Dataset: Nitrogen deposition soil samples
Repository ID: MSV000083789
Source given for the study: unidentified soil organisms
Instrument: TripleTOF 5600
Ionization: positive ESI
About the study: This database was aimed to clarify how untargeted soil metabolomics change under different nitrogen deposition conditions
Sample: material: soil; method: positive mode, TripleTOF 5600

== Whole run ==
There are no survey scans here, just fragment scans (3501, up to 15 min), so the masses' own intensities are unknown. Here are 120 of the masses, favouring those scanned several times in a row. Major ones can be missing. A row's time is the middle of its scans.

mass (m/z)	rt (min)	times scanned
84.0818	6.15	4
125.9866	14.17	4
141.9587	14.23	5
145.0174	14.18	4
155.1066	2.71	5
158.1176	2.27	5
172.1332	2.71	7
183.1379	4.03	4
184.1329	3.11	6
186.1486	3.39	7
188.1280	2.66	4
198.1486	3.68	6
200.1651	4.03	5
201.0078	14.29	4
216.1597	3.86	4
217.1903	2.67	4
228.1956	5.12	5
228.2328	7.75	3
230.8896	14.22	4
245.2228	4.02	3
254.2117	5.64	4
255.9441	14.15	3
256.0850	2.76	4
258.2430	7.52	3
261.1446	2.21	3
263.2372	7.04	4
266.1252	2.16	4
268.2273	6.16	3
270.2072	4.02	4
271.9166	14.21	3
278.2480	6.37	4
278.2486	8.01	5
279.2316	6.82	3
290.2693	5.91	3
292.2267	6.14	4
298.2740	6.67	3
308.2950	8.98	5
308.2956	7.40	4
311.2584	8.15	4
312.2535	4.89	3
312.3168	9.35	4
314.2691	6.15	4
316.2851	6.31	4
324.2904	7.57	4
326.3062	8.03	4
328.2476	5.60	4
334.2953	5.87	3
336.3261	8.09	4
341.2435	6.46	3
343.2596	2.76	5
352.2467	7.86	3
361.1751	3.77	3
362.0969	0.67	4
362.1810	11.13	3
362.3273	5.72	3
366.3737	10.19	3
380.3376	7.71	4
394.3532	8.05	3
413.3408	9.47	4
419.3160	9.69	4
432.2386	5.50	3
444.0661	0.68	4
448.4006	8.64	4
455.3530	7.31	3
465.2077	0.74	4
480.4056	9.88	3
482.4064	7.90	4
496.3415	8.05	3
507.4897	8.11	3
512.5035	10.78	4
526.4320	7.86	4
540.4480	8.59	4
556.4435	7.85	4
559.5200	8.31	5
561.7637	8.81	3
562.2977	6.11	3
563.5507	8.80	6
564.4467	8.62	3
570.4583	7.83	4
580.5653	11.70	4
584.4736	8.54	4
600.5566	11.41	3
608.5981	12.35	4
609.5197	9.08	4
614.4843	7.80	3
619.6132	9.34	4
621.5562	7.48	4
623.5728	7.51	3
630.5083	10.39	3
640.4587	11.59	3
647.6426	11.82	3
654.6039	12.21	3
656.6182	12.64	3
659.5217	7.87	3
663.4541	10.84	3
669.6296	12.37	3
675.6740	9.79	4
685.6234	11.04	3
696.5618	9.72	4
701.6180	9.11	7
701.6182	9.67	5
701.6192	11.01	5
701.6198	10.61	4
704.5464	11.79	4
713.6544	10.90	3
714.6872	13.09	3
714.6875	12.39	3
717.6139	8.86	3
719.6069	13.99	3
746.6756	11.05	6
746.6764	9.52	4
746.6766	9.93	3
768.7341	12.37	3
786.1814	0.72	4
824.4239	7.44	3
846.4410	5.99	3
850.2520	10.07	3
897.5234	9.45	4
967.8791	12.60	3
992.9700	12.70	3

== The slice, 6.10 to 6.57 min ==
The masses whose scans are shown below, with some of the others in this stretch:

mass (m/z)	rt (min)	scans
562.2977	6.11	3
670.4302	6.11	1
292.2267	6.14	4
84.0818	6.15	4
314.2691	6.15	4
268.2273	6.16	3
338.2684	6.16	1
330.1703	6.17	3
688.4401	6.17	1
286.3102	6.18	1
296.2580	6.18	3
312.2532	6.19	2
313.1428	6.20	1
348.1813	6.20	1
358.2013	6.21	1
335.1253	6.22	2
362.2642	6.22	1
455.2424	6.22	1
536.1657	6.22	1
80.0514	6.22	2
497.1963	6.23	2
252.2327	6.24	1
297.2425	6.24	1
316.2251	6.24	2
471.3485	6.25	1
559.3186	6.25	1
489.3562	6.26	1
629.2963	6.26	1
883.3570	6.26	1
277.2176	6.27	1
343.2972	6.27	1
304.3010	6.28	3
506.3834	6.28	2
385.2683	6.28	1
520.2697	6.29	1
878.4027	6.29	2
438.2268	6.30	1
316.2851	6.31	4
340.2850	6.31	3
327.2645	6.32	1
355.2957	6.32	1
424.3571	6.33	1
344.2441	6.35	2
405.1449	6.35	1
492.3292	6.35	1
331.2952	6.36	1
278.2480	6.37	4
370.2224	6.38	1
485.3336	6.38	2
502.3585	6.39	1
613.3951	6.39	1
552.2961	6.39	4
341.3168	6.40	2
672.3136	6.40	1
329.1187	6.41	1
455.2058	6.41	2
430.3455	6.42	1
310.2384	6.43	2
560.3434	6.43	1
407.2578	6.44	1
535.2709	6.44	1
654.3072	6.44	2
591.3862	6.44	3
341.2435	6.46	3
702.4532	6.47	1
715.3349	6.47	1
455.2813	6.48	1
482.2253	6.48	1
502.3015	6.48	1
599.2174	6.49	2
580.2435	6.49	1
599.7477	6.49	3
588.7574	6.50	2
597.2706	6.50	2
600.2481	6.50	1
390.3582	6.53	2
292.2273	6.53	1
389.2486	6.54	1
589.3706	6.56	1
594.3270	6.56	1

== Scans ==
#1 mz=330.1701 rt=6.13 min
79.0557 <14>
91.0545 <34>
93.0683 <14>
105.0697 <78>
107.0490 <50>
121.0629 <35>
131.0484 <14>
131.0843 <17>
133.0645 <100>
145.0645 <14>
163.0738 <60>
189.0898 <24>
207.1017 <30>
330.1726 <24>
Tentatively c1cc(OCC2CO2)ccc1Cc1ccc(OCC2CO2)cc1 or a related isomer (C19H20O4, [M+NH4]+).
Candidates for C19H20O4 [M+NH4]+, with the chance of each:
- 0.29 c1cc(OCC2CO2)ccc1Cc1ccc(OCC2CO2)cc1
- 0.12 c1ccc(OCC2CO2)c(Cc2ccccc2OCC2CO2)c1
- 0.07 c1ccc(OCC2CO2)c(Cc2ccc(OCC3CO3)cc2)c1
- 0.52 other
Peaks:
- 91.0545 C7H7+
- 105.0697 C8H9+
- 107.0490 C7H7O+
- 131.0484 C9H7O+
- 133.0645 C9H9O+
- 145.0645 C10H9O+
- 207.1017 C12H15O3+
- 330.1726 C19H24NO4+ precursor

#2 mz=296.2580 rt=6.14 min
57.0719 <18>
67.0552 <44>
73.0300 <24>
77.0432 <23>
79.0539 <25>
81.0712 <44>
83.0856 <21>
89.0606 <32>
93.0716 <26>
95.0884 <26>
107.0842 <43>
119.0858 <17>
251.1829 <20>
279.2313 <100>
Composition C18H34NO2+; not identified further. This scan alone may not settle the call.

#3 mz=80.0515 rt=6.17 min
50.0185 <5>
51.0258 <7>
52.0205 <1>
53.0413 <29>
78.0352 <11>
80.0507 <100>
Composition C5H6N+; not identified further.

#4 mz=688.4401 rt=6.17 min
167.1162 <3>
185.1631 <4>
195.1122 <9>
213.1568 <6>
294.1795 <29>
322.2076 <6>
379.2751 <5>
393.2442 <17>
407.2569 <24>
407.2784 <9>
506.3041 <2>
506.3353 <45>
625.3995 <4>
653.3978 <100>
Best ion formula, uncertain: C35H58N7O7+. This ion alone may not settle the call.
Peaks:
- 195.1122 C10H15N2O2+
- 322.2076 C12H28N5O5+
- 379.2751 C25H35N2O+

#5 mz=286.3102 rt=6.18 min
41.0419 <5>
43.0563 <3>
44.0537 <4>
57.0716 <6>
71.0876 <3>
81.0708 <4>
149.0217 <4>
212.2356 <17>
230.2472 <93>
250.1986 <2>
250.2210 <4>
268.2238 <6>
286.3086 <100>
Best ion formula, uncertain: C18H40NO+. This spectrum alone may not be enough to confirm it.
Peaks:
- 81.0708 C6H9+
- 230.2472 C14H32NO+
- 286.3086 C18H40NO+ precursor

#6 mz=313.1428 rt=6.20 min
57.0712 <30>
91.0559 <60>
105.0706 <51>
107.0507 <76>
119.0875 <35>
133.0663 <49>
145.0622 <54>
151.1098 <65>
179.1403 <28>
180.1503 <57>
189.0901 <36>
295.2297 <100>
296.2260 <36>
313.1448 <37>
Best ion formula, uncertain: C19H21O4+. This scan alone may not settle the call. Much of the strong signal is not assigned to this ion.

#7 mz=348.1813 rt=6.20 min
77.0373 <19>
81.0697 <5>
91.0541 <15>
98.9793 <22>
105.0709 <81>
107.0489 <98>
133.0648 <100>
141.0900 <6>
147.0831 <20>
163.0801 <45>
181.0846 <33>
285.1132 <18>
Fragments with one fitting formula: 105.0709 C8H9+, 91.0541 C7H7+. No confident formula. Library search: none.

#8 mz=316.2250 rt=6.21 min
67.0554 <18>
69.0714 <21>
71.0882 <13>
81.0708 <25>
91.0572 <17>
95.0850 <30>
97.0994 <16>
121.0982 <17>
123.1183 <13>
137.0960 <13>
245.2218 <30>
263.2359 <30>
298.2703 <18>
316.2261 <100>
Composition C18H31NNaO2+; not identified further. This ion alone may not settle the call.

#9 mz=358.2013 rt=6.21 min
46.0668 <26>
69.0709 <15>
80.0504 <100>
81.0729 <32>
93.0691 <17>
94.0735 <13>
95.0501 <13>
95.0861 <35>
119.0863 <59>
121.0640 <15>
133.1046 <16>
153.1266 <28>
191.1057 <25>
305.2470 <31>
Best ion formula, uncertain: C21H28NO4+.
Peaks:
- 69.0709 C5H9+
- 80.0504 C5H6N+
- 93.0691 C7H9+
- 95.0501 C6H7O+
- 95.0861 C7H11+
- 119.0863 C9H11+
- 121.0640 C8H9O+
- 153.1266 C10H17O+
- 191.1057 C12H15O2+

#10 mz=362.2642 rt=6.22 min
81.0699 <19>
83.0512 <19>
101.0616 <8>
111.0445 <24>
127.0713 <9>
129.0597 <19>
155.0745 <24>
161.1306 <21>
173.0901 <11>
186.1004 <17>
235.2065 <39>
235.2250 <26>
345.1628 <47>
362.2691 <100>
Best ion formula, uncertain: C20H37NNaO3+. This ion alone may not settle the call.

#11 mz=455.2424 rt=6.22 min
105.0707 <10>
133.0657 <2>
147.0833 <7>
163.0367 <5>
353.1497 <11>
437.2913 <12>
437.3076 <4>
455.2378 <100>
Best ion formula, uncertain: C25H36NaO6+. This ion alone may not settle the call.
Peaks:
- 105.0707 C8H9+
- 133.0657 C9H9O+
- 163.0367 C7H8NaO3+
- 455.2378 C25H36NaO6+ precursor

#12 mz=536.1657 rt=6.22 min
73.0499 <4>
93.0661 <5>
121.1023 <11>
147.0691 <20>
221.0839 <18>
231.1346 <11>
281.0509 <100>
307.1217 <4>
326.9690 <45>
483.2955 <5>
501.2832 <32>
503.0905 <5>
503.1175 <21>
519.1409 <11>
Likely siloxane background ion. This scan alone may not settle the call.

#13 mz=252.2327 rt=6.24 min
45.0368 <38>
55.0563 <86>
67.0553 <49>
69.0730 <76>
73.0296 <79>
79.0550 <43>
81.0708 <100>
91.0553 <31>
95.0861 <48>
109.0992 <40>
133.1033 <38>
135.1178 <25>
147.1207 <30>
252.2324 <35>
Composition C16H30NO+; not identified further. This scan alone may not settle the call. Much of the strong signal is not assigned to this ion.

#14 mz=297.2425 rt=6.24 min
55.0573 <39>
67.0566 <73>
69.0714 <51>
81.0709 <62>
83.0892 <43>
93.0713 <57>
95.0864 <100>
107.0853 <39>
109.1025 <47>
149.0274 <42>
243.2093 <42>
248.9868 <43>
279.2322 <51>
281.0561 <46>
Composition C18H33O3+; not identified further.

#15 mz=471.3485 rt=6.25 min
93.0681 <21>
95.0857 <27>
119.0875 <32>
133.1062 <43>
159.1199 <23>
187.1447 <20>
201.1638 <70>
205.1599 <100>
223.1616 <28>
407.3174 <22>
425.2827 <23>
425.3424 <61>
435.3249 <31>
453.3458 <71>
Composition C30H47O4+; not identified further.

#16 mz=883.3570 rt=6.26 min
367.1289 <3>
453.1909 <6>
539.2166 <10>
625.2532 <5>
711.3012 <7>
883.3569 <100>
Best ion formula, uncertain: C40H60NaO20+. This ion alone may not settle the call.

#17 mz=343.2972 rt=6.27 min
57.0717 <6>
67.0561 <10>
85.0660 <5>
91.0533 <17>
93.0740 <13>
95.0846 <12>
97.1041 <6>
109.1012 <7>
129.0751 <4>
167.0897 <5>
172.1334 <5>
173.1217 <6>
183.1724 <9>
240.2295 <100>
Composition C19H39N2O3+; not identified further. This scan alone may not settle the call. Much of the strong signal is not assigned to this ion.

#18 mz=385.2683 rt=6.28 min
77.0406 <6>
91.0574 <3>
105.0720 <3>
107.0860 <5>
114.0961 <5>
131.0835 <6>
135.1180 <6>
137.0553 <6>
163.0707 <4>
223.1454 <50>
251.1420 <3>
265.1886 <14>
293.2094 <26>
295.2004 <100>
Fragments with one fitting formula: 135.1180 C10H15+, 107.0860 C8H11+. Ranked ion formulas (unconfirmed): C20H37N2O5+, score 0.21. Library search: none.

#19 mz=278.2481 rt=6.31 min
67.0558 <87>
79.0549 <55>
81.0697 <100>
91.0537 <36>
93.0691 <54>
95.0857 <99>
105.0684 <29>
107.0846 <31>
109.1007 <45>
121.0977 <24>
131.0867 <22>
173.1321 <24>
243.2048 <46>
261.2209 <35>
Composition C18H32NO+; not identified further.
Peaks:
- 79.0549 C6H7+
- 81.0697 C6H9+
- 91.0537 C7H7+
- 93.0691 C7H9+
- 95.0857 C7H11+
- 107.0846 C8H11+
- 109.1007 C8H13+
- 131.0867 C10H11+
- 261.2209 C18H29O+

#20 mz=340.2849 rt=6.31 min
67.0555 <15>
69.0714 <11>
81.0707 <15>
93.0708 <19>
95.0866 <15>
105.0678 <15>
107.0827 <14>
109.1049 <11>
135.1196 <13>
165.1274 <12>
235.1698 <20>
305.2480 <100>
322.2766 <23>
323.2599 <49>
Composition C20H38NO3+; not identified further.
Peaks:
- 81.0707 C6H9+
- 93.0708 C7H9+
- 95.0866 C7H11+
- 165.1274 C11H17O+
- 305.2480 C20H33O2+
- 322.2766 C20H36NO2+
- 323.2599 C20H35O3+

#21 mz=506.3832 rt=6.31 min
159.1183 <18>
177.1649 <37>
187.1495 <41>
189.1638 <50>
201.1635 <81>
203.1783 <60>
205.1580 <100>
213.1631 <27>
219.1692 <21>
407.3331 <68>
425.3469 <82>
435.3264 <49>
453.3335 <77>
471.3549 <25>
Likely euscaphic acid, CC1CCC2(C(=O)O)CCC3(C)C(=CCC4C5(C)CC(O)C(O)C(C)(C)C5CCC43C)C2C1(C)O or a close isomer (C30H48O5, [M+NH4]+). Class: Prenol lipids.
Candidates for C30H48O5 [M+NH4]+, with the chance of each:
- 0.09 euscaphic acid, CC1CCC2(C(=O)O)CCC3(C)C(=CCC4C5(C)CC(O)C(O)C(C)(C)C5CCC43C)C2C1(C)O
- 0.05 arjunic acid, CC1(C)CCC2(C(=O)O)CCC3(C)C(=CCC4C5(C)CC(O)C(O)C(C)(C)C5CCC43C)C2C1O
- 0.86 other
Peaks:
- 177.1649 C13H21+
- 187.1495 C14H19+
- 189.1638 C14H21+
- 201.1635 C15H21+
- 205.1580 C14H21O+
- 213.1631 C16H21+
- 407.3331 C29H43O+
- 435.3264 C30H43O2+

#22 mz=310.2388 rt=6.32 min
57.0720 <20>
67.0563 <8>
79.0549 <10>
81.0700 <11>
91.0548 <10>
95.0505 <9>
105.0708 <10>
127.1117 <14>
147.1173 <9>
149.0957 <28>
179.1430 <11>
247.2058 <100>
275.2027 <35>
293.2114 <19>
Composition C18H32NO3+; not identified further.
Peaks:
- 79.0549 C6H7+
- 81.0700 C6H9+
- 91.0548 C7H7+
- 105.0708 C8H9+
- 127.1117 C8H15O+
- 147.1173 C11H15+
- 149.0957 C10H13O+
- 179.1430 C12H19O+
- 247.2058 C17H27O+
- 275.2027 C18H27O2+
- 293.2114 C18H29O3+

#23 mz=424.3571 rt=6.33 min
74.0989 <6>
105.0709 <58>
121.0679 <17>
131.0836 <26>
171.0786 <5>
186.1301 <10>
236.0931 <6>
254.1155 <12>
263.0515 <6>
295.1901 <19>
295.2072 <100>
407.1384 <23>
Fragments with one fitting formula: 105.0709 C8H9+. Ranked ion formulas (unconfirmed): C29H46NO+, score 0.39. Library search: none.

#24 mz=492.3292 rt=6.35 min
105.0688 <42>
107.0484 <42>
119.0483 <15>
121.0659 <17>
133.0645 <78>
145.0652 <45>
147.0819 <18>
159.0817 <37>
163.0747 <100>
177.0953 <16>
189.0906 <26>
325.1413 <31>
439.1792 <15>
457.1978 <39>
Fragments with one fitting formula: 121.0659 C8H9O+. No confident formula. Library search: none.

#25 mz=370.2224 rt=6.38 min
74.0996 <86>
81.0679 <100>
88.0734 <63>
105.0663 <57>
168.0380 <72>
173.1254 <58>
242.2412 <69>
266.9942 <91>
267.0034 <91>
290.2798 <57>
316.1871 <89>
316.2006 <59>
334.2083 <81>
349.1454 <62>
No confident formula. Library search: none.

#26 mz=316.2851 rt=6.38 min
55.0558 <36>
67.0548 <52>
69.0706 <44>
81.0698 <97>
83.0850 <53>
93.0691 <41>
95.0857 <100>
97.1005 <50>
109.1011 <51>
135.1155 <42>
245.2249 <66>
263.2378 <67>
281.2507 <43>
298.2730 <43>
Composition C18H38NO3+; not identified further.
Peaks:
- 67.0548 C5H7+
- 69.0706 C5H9+
- 81.0698 C6H9+
- 83.0850 C6H11+
- 93.0691 C7H9+
- 95.0857 C7H11+
- 97.1005 C7H13+
- 109.1011 C8H13+
- 263.2378 C18H31O+
- 298.2730 C18H36NO2+

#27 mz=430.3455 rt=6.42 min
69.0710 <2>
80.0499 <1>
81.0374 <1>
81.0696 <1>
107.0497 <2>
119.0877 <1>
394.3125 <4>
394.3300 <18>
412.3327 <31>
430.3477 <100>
Fragments with one fitting formula: 107.0497 C7H7O+, 69.0710 C5H9+. Ranked ion formulas (unconfirmed): C24H49NO3P+, score 0.13. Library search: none.

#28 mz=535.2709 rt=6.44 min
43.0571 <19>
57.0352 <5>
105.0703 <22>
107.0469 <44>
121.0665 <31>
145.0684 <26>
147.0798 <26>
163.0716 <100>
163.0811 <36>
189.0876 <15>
Best ion formula, uncertain: C32H39O7+. This ion alone may not settle the call. Much of the strong signal is not assigned to this ion.

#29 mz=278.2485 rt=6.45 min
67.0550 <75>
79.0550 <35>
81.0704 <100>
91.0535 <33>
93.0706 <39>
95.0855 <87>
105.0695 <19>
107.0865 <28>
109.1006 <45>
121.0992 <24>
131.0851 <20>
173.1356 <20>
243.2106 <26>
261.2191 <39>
Composition C18H32NO+; not identified further. Class: Fatty Acyls.
Peaks:
- 67.0550 C5H7+
- 79.0550 C6H7+
- 81.0704 C6H9+
- 91.0535 C7H7+
- 93.0706 C7H9+
- 95.0855 C7H11+
- 105.0695 C8H9+
- 107.0865 C8H11+
- 109.1006 C8H13+
- 131.0851 C10H11+
- 243.2106 C18H27+

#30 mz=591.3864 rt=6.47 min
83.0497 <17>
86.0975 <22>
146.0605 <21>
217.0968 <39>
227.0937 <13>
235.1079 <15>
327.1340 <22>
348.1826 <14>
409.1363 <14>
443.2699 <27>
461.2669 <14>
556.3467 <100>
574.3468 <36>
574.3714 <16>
Fragments with one fitting formula: 86.0975 C5H12N+, 83.0497 C5H7O+. No confident formula. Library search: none.

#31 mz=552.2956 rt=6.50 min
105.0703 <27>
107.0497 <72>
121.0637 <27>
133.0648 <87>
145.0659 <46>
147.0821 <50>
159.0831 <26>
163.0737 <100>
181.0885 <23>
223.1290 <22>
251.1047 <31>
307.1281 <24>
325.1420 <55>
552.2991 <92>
Best ion formula, uncertain: C32H42NO7+. This scan alone may not settle the call.
Peaks:
- 105.0703 C8H9+
- 107.0497 C7H7O+
- 133.0648 C9H9O+
- 145.0659 C10H9O+
- 181.0885 C13H11N+•
- 325.1420 C20H21O4+
- 552.2991 C32H42NO7+ precursor

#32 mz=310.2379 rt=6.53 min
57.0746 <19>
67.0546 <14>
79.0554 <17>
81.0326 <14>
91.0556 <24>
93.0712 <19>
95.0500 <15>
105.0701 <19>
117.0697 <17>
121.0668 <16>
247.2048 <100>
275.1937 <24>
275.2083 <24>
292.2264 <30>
Composition C18H32NO3+; not identified further.
Peaks:
- 67.0546 C5H7+
- 79.0554 C6H7+
- 81.0326 C5H5O+
- 95.0500 C6H7O+
- 105.0701 C8H9+
- 117.0697 C9H9+
- 247.2048 C17H27O+
- 292.2264 C18H30NO2+

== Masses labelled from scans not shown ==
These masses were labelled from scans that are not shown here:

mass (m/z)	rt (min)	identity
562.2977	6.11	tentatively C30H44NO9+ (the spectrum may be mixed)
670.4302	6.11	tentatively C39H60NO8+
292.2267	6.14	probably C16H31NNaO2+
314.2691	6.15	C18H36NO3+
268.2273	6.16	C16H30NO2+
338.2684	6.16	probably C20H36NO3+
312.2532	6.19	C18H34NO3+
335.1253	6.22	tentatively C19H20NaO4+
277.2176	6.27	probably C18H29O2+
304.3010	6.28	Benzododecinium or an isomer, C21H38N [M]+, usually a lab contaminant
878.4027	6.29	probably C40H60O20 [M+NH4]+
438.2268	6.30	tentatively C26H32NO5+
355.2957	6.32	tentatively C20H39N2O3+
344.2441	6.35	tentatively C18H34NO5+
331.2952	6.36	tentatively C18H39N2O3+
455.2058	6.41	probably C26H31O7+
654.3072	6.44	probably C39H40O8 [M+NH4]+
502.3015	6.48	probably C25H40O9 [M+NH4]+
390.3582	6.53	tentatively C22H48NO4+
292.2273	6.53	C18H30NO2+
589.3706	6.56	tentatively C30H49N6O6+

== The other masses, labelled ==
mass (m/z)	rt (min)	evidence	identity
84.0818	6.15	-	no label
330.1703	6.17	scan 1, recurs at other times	tentatively c1cc(OCC2CO2)ccc1Cc1ccc(OCC2CO2)cc1 or an isomer, C19H20O4 [M+NH4]+, usually a lab contaminant (perhaps background, or a peak's tail)
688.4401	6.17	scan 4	tentatively C35H58N7O7+
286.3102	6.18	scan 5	tentatively C18H40NO+
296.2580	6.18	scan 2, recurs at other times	probably C18H34NO2+ (perhaps background, or a peak's tail)
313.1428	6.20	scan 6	tentatively C19H21O4+ (the spectrum may be mixed)
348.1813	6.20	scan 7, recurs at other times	no label (perhaps background, or a peak's tail)
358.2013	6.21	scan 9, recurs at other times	tentatively C21H28NO4+ (perhaps background, or a peak's tail)
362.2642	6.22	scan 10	tentatively C20H37NNaO3+
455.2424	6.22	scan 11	tentatively C25H36NaO6+
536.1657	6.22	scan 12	probably a siloxane background ion
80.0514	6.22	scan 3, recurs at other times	probably C5H6N+ (perhaps background, or a peak's tail)
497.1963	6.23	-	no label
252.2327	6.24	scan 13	probably C16H30NO+ (the spectrum may be mixed)
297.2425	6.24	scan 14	probably C18H33O3+
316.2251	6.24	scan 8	probably C18H31NNaO2+
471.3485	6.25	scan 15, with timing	probably [M+H-H2O]+ of the molecule that gives 506.3834 (likely euscaphic acid or an isomer)
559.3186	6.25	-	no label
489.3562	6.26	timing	probably [M+H]+ of the molecule that gives 506.3834 (likely euscaphic acid or an isomer)
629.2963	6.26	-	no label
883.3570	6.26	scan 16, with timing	probably [M+Na]+ of the molecule that gives 878.4027 (C40H60O20)
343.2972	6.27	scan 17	probably C19H39N2O3+ (the spectrum may be mixed)
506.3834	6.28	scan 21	likely euscaphic acid or an isomer, C30H48O5 [M+NH4]+
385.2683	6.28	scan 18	no label
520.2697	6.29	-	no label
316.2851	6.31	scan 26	C18H38NO3+
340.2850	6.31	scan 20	C20H38NO3+
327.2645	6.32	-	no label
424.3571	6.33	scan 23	no label
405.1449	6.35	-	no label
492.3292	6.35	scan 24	no label
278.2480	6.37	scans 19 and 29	C18H32NO+
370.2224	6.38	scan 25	no label
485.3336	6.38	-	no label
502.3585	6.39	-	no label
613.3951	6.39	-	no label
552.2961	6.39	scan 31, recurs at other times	tentatively C32H42NO7+ (perhaps background, or a peak's tail)
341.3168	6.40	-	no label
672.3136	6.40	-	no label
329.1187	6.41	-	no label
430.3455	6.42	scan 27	no label
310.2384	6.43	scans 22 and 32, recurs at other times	C18H32NO3+ (perhaps background, or a peak's tail)
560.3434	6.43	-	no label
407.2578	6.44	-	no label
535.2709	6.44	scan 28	tentatively C32H39O7+ (the spectrum may be mixed)
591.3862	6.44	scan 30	no label
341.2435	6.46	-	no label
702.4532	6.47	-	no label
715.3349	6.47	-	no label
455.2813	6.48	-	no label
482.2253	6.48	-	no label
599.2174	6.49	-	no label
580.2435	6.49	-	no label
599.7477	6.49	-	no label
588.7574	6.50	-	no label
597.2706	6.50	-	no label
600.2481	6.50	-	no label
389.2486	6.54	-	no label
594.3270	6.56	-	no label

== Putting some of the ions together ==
- At 6.28 min, 3 masses probably come from one molecule, likely euscaphic acid or an isomer (C30H48O5): 506.3834 [M+NH4]+, 489.3562 [M+H]+ and 471.3485 [M+H-H2O]+.
- At 6.29 min, 2 masses probably come from one molecule, C40H60O20: 878.4027 [M+NH4]+ and 883.3570 [M+Na]+.